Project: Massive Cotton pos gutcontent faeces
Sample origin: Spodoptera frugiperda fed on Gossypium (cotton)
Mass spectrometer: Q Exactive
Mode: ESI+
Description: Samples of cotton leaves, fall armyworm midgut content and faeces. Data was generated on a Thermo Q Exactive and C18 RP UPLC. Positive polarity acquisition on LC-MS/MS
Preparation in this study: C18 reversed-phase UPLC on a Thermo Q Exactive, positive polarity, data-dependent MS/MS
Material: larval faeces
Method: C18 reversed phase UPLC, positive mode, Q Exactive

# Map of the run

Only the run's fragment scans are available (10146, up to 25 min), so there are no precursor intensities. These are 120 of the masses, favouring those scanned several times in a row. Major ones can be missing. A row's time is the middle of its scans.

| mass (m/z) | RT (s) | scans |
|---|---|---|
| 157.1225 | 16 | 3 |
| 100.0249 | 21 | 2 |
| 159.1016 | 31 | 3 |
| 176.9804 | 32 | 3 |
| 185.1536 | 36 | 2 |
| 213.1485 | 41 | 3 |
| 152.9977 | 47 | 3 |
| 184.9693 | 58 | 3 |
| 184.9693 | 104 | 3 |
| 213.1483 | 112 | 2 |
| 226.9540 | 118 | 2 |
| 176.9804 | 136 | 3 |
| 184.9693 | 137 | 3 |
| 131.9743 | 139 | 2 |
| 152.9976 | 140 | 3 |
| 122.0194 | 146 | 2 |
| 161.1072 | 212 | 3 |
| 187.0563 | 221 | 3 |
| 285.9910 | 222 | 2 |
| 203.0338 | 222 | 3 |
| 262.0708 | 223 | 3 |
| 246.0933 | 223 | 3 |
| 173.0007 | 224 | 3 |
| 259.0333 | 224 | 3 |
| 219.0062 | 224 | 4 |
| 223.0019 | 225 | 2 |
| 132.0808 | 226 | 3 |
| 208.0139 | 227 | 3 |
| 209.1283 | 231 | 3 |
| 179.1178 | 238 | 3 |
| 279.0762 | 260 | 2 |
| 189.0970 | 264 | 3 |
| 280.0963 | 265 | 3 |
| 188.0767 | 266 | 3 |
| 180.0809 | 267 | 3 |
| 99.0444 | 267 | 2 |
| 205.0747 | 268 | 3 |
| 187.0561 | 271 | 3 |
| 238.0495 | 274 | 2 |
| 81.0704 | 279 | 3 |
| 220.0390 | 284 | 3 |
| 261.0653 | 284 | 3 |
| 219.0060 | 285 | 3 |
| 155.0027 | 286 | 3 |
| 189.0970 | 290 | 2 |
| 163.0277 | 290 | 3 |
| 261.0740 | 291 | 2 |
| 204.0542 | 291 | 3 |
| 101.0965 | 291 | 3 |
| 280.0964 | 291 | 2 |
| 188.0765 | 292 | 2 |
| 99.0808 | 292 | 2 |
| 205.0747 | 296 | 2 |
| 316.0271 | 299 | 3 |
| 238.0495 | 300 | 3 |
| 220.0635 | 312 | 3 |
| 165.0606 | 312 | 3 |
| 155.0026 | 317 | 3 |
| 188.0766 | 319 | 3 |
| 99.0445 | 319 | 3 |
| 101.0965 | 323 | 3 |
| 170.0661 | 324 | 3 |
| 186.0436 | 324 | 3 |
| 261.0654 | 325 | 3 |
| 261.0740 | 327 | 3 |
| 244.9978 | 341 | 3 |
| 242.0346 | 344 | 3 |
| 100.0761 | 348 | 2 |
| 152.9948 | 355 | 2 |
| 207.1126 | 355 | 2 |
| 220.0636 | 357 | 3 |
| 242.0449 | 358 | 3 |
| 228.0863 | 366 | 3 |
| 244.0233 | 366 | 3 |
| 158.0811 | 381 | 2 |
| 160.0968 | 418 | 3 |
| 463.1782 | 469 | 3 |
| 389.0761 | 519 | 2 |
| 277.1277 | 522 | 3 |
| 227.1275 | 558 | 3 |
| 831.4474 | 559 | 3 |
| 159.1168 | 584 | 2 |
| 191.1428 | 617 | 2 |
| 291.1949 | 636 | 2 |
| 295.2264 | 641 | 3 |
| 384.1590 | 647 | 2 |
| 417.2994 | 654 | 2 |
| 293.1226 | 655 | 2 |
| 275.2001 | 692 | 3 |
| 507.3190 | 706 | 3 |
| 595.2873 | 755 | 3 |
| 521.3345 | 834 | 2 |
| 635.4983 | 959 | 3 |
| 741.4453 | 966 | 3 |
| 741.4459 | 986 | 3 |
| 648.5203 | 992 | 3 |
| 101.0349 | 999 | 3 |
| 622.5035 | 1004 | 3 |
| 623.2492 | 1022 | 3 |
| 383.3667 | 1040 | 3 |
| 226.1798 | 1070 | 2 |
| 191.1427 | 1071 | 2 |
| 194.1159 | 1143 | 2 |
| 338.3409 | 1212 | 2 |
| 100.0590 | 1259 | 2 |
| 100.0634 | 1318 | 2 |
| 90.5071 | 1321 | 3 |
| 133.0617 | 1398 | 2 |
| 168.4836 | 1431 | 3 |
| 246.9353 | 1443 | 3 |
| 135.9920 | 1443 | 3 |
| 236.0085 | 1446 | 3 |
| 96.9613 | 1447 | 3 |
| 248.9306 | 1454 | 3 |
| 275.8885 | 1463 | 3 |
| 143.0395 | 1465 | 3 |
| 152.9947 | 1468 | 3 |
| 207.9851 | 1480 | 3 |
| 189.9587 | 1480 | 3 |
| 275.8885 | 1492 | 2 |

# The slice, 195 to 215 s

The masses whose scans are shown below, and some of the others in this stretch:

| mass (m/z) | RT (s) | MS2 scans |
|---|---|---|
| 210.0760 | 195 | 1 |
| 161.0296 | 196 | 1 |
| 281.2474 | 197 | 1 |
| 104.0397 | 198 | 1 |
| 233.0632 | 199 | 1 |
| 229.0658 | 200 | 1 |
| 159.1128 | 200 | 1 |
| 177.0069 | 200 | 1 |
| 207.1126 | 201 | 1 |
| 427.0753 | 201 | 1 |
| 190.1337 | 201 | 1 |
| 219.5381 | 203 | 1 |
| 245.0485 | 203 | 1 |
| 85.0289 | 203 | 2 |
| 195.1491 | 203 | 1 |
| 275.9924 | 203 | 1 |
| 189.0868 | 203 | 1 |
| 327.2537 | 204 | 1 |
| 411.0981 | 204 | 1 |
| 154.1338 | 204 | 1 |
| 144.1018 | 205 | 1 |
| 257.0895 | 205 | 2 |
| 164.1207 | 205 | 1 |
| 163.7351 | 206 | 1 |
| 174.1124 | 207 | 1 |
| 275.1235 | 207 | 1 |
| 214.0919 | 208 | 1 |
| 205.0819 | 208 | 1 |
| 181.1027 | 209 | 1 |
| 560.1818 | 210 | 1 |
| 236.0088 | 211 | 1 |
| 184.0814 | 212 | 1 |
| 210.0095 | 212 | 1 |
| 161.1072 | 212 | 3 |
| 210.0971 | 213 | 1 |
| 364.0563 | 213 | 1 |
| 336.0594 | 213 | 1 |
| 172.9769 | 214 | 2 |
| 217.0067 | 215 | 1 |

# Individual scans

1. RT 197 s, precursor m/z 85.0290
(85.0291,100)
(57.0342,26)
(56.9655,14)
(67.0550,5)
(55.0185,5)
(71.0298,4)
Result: Mass differences fit CO to 57.0342, CH2O to 55.0185. Fragments with one fitting formula: 57.0342 C3H5O+, 55.0185 C3H3O+. Formula: undetermined. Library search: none.

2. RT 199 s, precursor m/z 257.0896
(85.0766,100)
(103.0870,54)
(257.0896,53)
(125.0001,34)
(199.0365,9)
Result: Tentative composition C7H18N2O6P+. Confidence 0.70.
Peak formulas, by exact mass: m/z 85.0766 C4H9N2+ | m/z 103.0870 C4H11N2O+ | m/z 125.0001 C2H6O4P+ | m/z 199.0365 C5H12O6P+ loss of C2H6N2 | m/z 257.0896 precursor

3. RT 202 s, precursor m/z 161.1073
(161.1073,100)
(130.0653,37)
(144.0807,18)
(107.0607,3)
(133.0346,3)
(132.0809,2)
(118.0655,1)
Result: Composition C10H13N2+; not identified further. Possibly formed in the source. Confidence 1.00.
Peak formulas, by exact mass: m/z 107.0607 C6H7N2+ loss of C4H6 | m/z 118.0655 C8H8N+ loss of C2H5N | m/z 130.0653 C9H8N+ loss of CH5N | m/z 132.0809 C9H10N+ loss of CH3N | m/z 144.0807 C10H10N+ loss of NH3 | m/z 161.1073 precursor

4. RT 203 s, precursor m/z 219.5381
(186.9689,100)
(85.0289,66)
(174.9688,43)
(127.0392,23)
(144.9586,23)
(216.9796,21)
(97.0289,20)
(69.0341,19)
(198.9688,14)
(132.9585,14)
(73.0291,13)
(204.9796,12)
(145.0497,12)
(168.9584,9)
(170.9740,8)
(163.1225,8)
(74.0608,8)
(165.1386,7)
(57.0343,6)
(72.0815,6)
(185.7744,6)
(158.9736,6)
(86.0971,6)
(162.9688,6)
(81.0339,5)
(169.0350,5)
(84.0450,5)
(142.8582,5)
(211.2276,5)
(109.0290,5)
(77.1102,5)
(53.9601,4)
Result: Formula: undetermined. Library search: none.

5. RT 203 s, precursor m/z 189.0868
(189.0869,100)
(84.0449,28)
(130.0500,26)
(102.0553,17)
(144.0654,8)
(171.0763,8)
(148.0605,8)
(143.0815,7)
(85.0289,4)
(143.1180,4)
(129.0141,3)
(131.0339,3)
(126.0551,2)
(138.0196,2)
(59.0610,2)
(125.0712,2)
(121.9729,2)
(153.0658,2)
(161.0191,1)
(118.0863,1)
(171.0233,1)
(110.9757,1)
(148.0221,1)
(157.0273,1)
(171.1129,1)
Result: C7H13N2O4+; most likely C7H12N2O4 as [M+H]+. No structure assigned. Confidence 0.95.
Possible structures for C7H12N2O4 [M+H]+ (probability): 2-(1-aminoethylideneamino)pentanedioic acid, CC(N)=NC(CCC(=O)O)C(=O)O, p=0.44 | 2-(ethyldiazenyl)pentanedioic acid, CCN=NC(CCC(=O)O)C(=O)O, p=0.06 | 2-(methyliminomethylamino)pentanedioic acid, CN=CNC(CCC(=O)O)C(=O)O, p=0.05 | not listed, p=0.45
Peak formulas, by exact mass: m/z 59.0610 C2H7N2+ | m/z 84.0449 C4H6NO+ | m/z 85.0289 C4H5O2+ | m/z 102.0553 C4H8NO2+ loss of C3H5NO2 | m/z 118.0863 C5H12NO2+ loss of C2HNO2 | m/z 125.0712 C6H9N2O+ loss of CH2O2 + H2O | m/z 126.0551 C6H8NO2+ loss of CH5NO2 | m/z 130.0500 C5H8NO3+ loss of C2H5NO | m/z 131.0339 C5H7O4+ loss of C2H6N2 | m/z 143.0815 C6H11N2O2+ loss of CH2O2 | m/z 144.0654 C6H10NO3+ loss of CH3NO | m/z 148.0605 C5H10NO4+ loss of C2H3N | m/z 153.0658 C7H9N2O2+ loss of 2 H2O | m/z 171.0763 C7H11N2O3+ loss of H2O | m/z 189.0869 precursor

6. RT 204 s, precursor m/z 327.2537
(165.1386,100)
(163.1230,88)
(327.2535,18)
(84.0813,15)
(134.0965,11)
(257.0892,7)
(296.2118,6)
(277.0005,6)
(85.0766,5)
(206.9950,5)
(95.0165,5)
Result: Tentative composition C20H31N4+. Confidence 0.77.
Peak formulas, by exact mass: m/z 84.0813 C5H10N+ | m/z 85.0766 C4H9N2+ | m/z 134.0965 C9H12N+ | m/z 163.1230 C10H15N2+ | m/z 165.1386 C10H17N2+ | m/z 296.2118 C19H26N3+ loss of CH5N | m/z 327.2535 precursor

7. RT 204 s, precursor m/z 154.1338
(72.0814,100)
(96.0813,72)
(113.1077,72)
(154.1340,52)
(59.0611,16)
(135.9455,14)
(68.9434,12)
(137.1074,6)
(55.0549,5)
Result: Composition C8H16N3+; not identified further. Confidence 1.00.
Peak formulas, by exact mass: m/z 55.0549 C4H7+ loss of C4H9N3 | m/z 59.0611 C2H7N2+ loss of C6H9N | m/z 72.0814 C4H10N+ loss of C4H6N2 | m/z 96.0813 C6H10N+ loss of C2H6N2 | m/z 113.1077 C6H13N2+ loss of C2H3N | m/z 137.1074 C8H13N2+ loss of NH3 | m/z 154.1340 precursor

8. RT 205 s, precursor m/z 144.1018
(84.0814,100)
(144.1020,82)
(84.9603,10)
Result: Composition C7H14NO2+; not identified further. Confidence 0.99.
Peak formulas, by exact mass: m/z 84.0814 C5H10N+ loss of C2H4O2 | m/z 144.1020 precursor

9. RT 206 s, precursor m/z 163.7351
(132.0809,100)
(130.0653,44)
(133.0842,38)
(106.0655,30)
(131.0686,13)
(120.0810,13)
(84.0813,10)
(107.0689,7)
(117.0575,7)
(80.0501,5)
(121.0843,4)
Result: Formula: undetermined. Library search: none.

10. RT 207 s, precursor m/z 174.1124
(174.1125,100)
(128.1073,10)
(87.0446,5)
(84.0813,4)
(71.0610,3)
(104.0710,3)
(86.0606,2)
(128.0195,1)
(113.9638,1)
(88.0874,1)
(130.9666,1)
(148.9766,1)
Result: C8H16NO3+; most likely C8H15NO3 as [M+H]+. No structure assigned. A better scan would help confirm this. Confidence 0.82.
Peak formulas, by exact mass: m/z 84.0813 C5H10N+ loss of C3H6O3 | m/z 86.0606 C4H8NO+ loss of C4H8O2 | m/z 87.0446 C4H7O2+ loss of C4H9NO | m/z 104.0710 C4H10NO2+ loss of C4H6O | m/z 128.1073 C7H14NO+ loss of CH2O2 | m/z 174.1125 precursor

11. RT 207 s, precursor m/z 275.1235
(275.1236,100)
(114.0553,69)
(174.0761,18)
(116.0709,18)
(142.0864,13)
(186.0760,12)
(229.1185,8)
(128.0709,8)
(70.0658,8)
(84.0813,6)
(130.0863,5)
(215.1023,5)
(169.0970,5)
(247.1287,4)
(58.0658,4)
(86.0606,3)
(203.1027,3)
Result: C11H19N2O6+; most likely C11H18N2O6 as [M+H]+. No structure assigned. Confidence 0.98. Likely class: Carboxylic acids and derivatives.
Peak formulas, by exact mass: m/z 58.0658 C3H8N+ | m/z 70.0658 C4H8N+ | m/z 84.0813 C5H10N+ | m/z 86.0606 C4H8NO+ | m/z 114.0553 C5H8NO2+ | m/z 116.0709 C5H10NO2+ | m/z 128.0709 C6H10NO2+ | m/z 130.0863 C6H12NO2+ | m/z 142.0864 C7H12NO2+ | m/z 169.0970 C8H13N2O2+ | m/z 174.0761 C7H12NO4+ | m/z 186.0760 C8H12NO4+ loss of C3H7NO2 | m/z 203.1027 C8H15N2O4+ loss of C3H4O2 | m/z 215.1023 C9H15N2O4+ loss of C2H4O2 | m/z 229.1185 C10H17N2O4+ loss of CH2O2 | m/z 247.1287 C10H19N2O5+ loss of CO | m/z 275.1236 precursor

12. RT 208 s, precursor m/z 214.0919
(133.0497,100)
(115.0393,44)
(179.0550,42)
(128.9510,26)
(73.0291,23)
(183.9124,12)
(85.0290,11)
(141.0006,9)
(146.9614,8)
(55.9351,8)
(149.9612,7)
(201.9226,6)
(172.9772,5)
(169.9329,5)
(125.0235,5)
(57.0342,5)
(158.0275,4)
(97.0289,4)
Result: C6H16NO7+; most likely C6H12O7 as [M+NH4]+. No structure assigned. Confidence 1.00.
Possible structures for C6H12O7 [M+NH4]+ (probability): Gluconic acid, O=C(O)C(O)C(O)C(O)C(O)CO, p=0.22 | not listed, p=0.78
Peak formulas, by exact mass: m/z 57.0342 C3H5O+ | m/z 73.0291 C3H5O2+ | m/z 85.0290 C4H5O2+ | m/z 97.0289 C5H5O2+ | m/z 115.0393 C5H7O3+ | m/z 125.0235 C6H5O3+ | m/z 133.0497 C5H9O4+ | m/z 179.0550 C6H11O6+ loss of H2O + NH3

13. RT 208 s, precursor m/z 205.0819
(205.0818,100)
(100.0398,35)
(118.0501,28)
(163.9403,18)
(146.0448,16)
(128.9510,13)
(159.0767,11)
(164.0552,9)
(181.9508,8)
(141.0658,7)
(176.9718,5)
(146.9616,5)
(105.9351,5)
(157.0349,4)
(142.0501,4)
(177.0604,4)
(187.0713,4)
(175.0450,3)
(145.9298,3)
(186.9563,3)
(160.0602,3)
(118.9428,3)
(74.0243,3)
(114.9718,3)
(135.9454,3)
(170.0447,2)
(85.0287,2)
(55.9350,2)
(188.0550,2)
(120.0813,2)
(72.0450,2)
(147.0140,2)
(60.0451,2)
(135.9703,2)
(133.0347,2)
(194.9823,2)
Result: Composition C7H13N2O5+; not identified further. Confidence 0.98.
Peak formulas, by exact mass: m/z 60.0451 C2H6NO+ | m/z 72.0450 C3H6NO+ | m/z 74.0243 C2H4NO2+ | m/z 85.0287 C4H5O2+ | m/z 100.0398 C4H6NO2+ | m/z 118.0501 C4H8NO3+ loss of C3H5NO2 | m/z 141.0658 C6H9N2O2+ loss of CH2O2 + H2O | m/z 142.0501 C6H8NO3+ loss of CH5NO2 | m/z 146.0448 C5H8NO4+ loss of C2H5NO | m/z 159.0767 C6H11N2O3+ loss of CH2O2 | m/z 160.0602 C6H10NO4+ loss of CH3NO | m/z 164.0552 C5H10NO5+ loss of C2H3N | m/z 170.0447 C7H8NO4+ loss of H2O + NH3 | m/z 187.0713 C7H11N2O4+ loss of H2O | m/z 188.0550 C7H10NO5+ loss of NH3 | m/z 205.0818 precursor

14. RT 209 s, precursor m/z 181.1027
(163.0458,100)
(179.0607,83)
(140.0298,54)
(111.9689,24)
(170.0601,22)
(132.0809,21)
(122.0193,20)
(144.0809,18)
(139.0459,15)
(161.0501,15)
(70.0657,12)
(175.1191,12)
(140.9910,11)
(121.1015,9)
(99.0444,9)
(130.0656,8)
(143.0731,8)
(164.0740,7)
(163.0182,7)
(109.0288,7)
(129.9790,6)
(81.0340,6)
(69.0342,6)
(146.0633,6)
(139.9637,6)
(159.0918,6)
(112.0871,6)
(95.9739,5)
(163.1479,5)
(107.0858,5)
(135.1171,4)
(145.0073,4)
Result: Formula: undetermined. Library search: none.

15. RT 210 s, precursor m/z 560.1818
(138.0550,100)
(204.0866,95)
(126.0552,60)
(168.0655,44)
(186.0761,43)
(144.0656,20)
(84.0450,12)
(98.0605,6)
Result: Composition C20H34NO17+; not identified further. Confidence 0.99.
Peak formulas, by exact mass: m/z 84.0450 C4H6NO+ | m/z 98.0605 C5H8NO+ | m/z 126.0552 C6H8NO2+ | m/z 138.0550 C7H8NO2+ | m/z 144.0656 C6H10NO3+ | m/z 168.0655 C8H10NO3+ | m/z 186.0761 C8H12NO4+ | m/z 204.0866 C8H14NO5+

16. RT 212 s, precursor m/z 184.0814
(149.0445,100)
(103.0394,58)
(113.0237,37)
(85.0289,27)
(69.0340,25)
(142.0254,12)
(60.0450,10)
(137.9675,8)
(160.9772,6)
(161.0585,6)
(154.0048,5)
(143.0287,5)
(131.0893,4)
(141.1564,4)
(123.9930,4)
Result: C5H14NO6+; most likely C5H10O6 as [M+NH4]+. No structure assigned. Confidence 0.96.
Possible structures for C5H10O6 [M+NH4]+ (probability): Xylonic acid, O=C(O)C(O)C(O)C(O)CO, p=0.44 | not listed, p=0.56
Peak formulas, by exact mass: m/z 69.0340 C4H5O+ | m/z 85.0289 C4H5O2+ | m/z 103.0394 C4H7O3+ | m/z 113.0237 C5H5O3+ | m/z 149.0445 C5H9O5+ loss of H2O + NH3

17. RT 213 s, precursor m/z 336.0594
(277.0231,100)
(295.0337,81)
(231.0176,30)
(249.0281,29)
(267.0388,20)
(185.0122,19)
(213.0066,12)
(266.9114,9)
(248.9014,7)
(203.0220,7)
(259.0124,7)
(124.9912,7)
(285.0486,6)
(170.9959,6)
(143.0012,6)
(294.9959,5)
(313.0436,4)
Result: Reads as metal adduct ion. Confidence 0.54.

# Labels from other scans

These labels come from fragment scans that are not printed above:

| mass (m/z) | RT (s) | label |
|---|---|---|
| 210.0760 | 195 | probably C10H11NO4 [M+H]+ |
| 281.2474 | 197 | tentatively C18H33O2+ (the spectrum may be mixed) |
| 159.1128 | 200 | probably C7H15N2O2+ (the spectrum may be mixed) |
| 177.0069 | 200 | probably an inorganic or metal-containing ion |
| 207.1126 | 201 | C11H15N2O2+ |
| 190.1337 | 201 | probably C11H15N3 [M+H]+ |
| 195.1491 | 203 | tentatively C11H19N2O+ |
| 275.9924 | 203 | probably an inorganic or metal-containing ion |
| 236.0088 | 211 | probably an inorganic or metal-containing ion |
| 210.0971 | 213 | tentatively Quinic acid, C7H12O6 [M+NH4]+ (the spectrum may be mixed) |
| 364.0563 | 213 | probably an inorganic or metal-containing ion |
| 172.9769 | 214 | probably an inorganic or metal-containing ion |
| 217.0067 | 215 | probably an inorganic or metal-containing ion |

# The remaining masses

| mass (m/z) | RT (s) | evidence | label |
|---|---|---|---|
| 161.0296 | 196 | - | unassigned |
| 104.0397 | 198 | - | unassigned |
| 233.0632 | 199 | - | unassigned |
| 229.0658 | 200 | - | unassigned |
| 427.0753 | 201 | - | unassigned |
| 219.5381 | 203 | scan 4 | unassigned |
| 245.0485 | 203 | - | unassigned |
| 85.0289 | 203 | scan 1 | unassigned |
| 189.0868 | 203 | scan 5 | probably C7H12N2O4 [M+H]+ |
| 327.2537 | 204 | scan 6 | tentatively C20H31N4+ |
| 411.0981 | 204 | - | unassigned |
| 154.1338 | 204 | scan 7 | C8H16N3+ |
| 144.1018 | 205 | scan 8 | C7H14NO2+ |
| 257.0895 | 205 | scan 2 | tentatively C7H18N2O6P+ |
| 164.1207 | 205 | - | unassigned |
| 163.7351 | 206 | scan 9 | unassigned |
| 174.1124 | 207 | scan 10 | probably C8H15NO3 [M+H]+ |
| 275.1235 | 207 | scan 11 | probably C11H18N2O6 [M+H]+ |
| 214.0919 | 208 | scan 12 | probably C6H12O7 [M+NH4]+ |
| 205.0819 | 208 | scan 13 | C7H13N2O5+ |
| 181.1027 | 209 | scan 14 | unassigned |
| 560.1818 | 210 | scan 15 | C20H34NO17+ |
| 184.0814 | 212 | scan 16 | probably C5H10O6 [M+NH4]+ |
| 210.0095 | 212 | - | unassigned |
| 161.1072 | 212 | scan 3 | C10H13N2+ |
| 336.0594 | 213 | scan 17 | probably a metal adduct ion |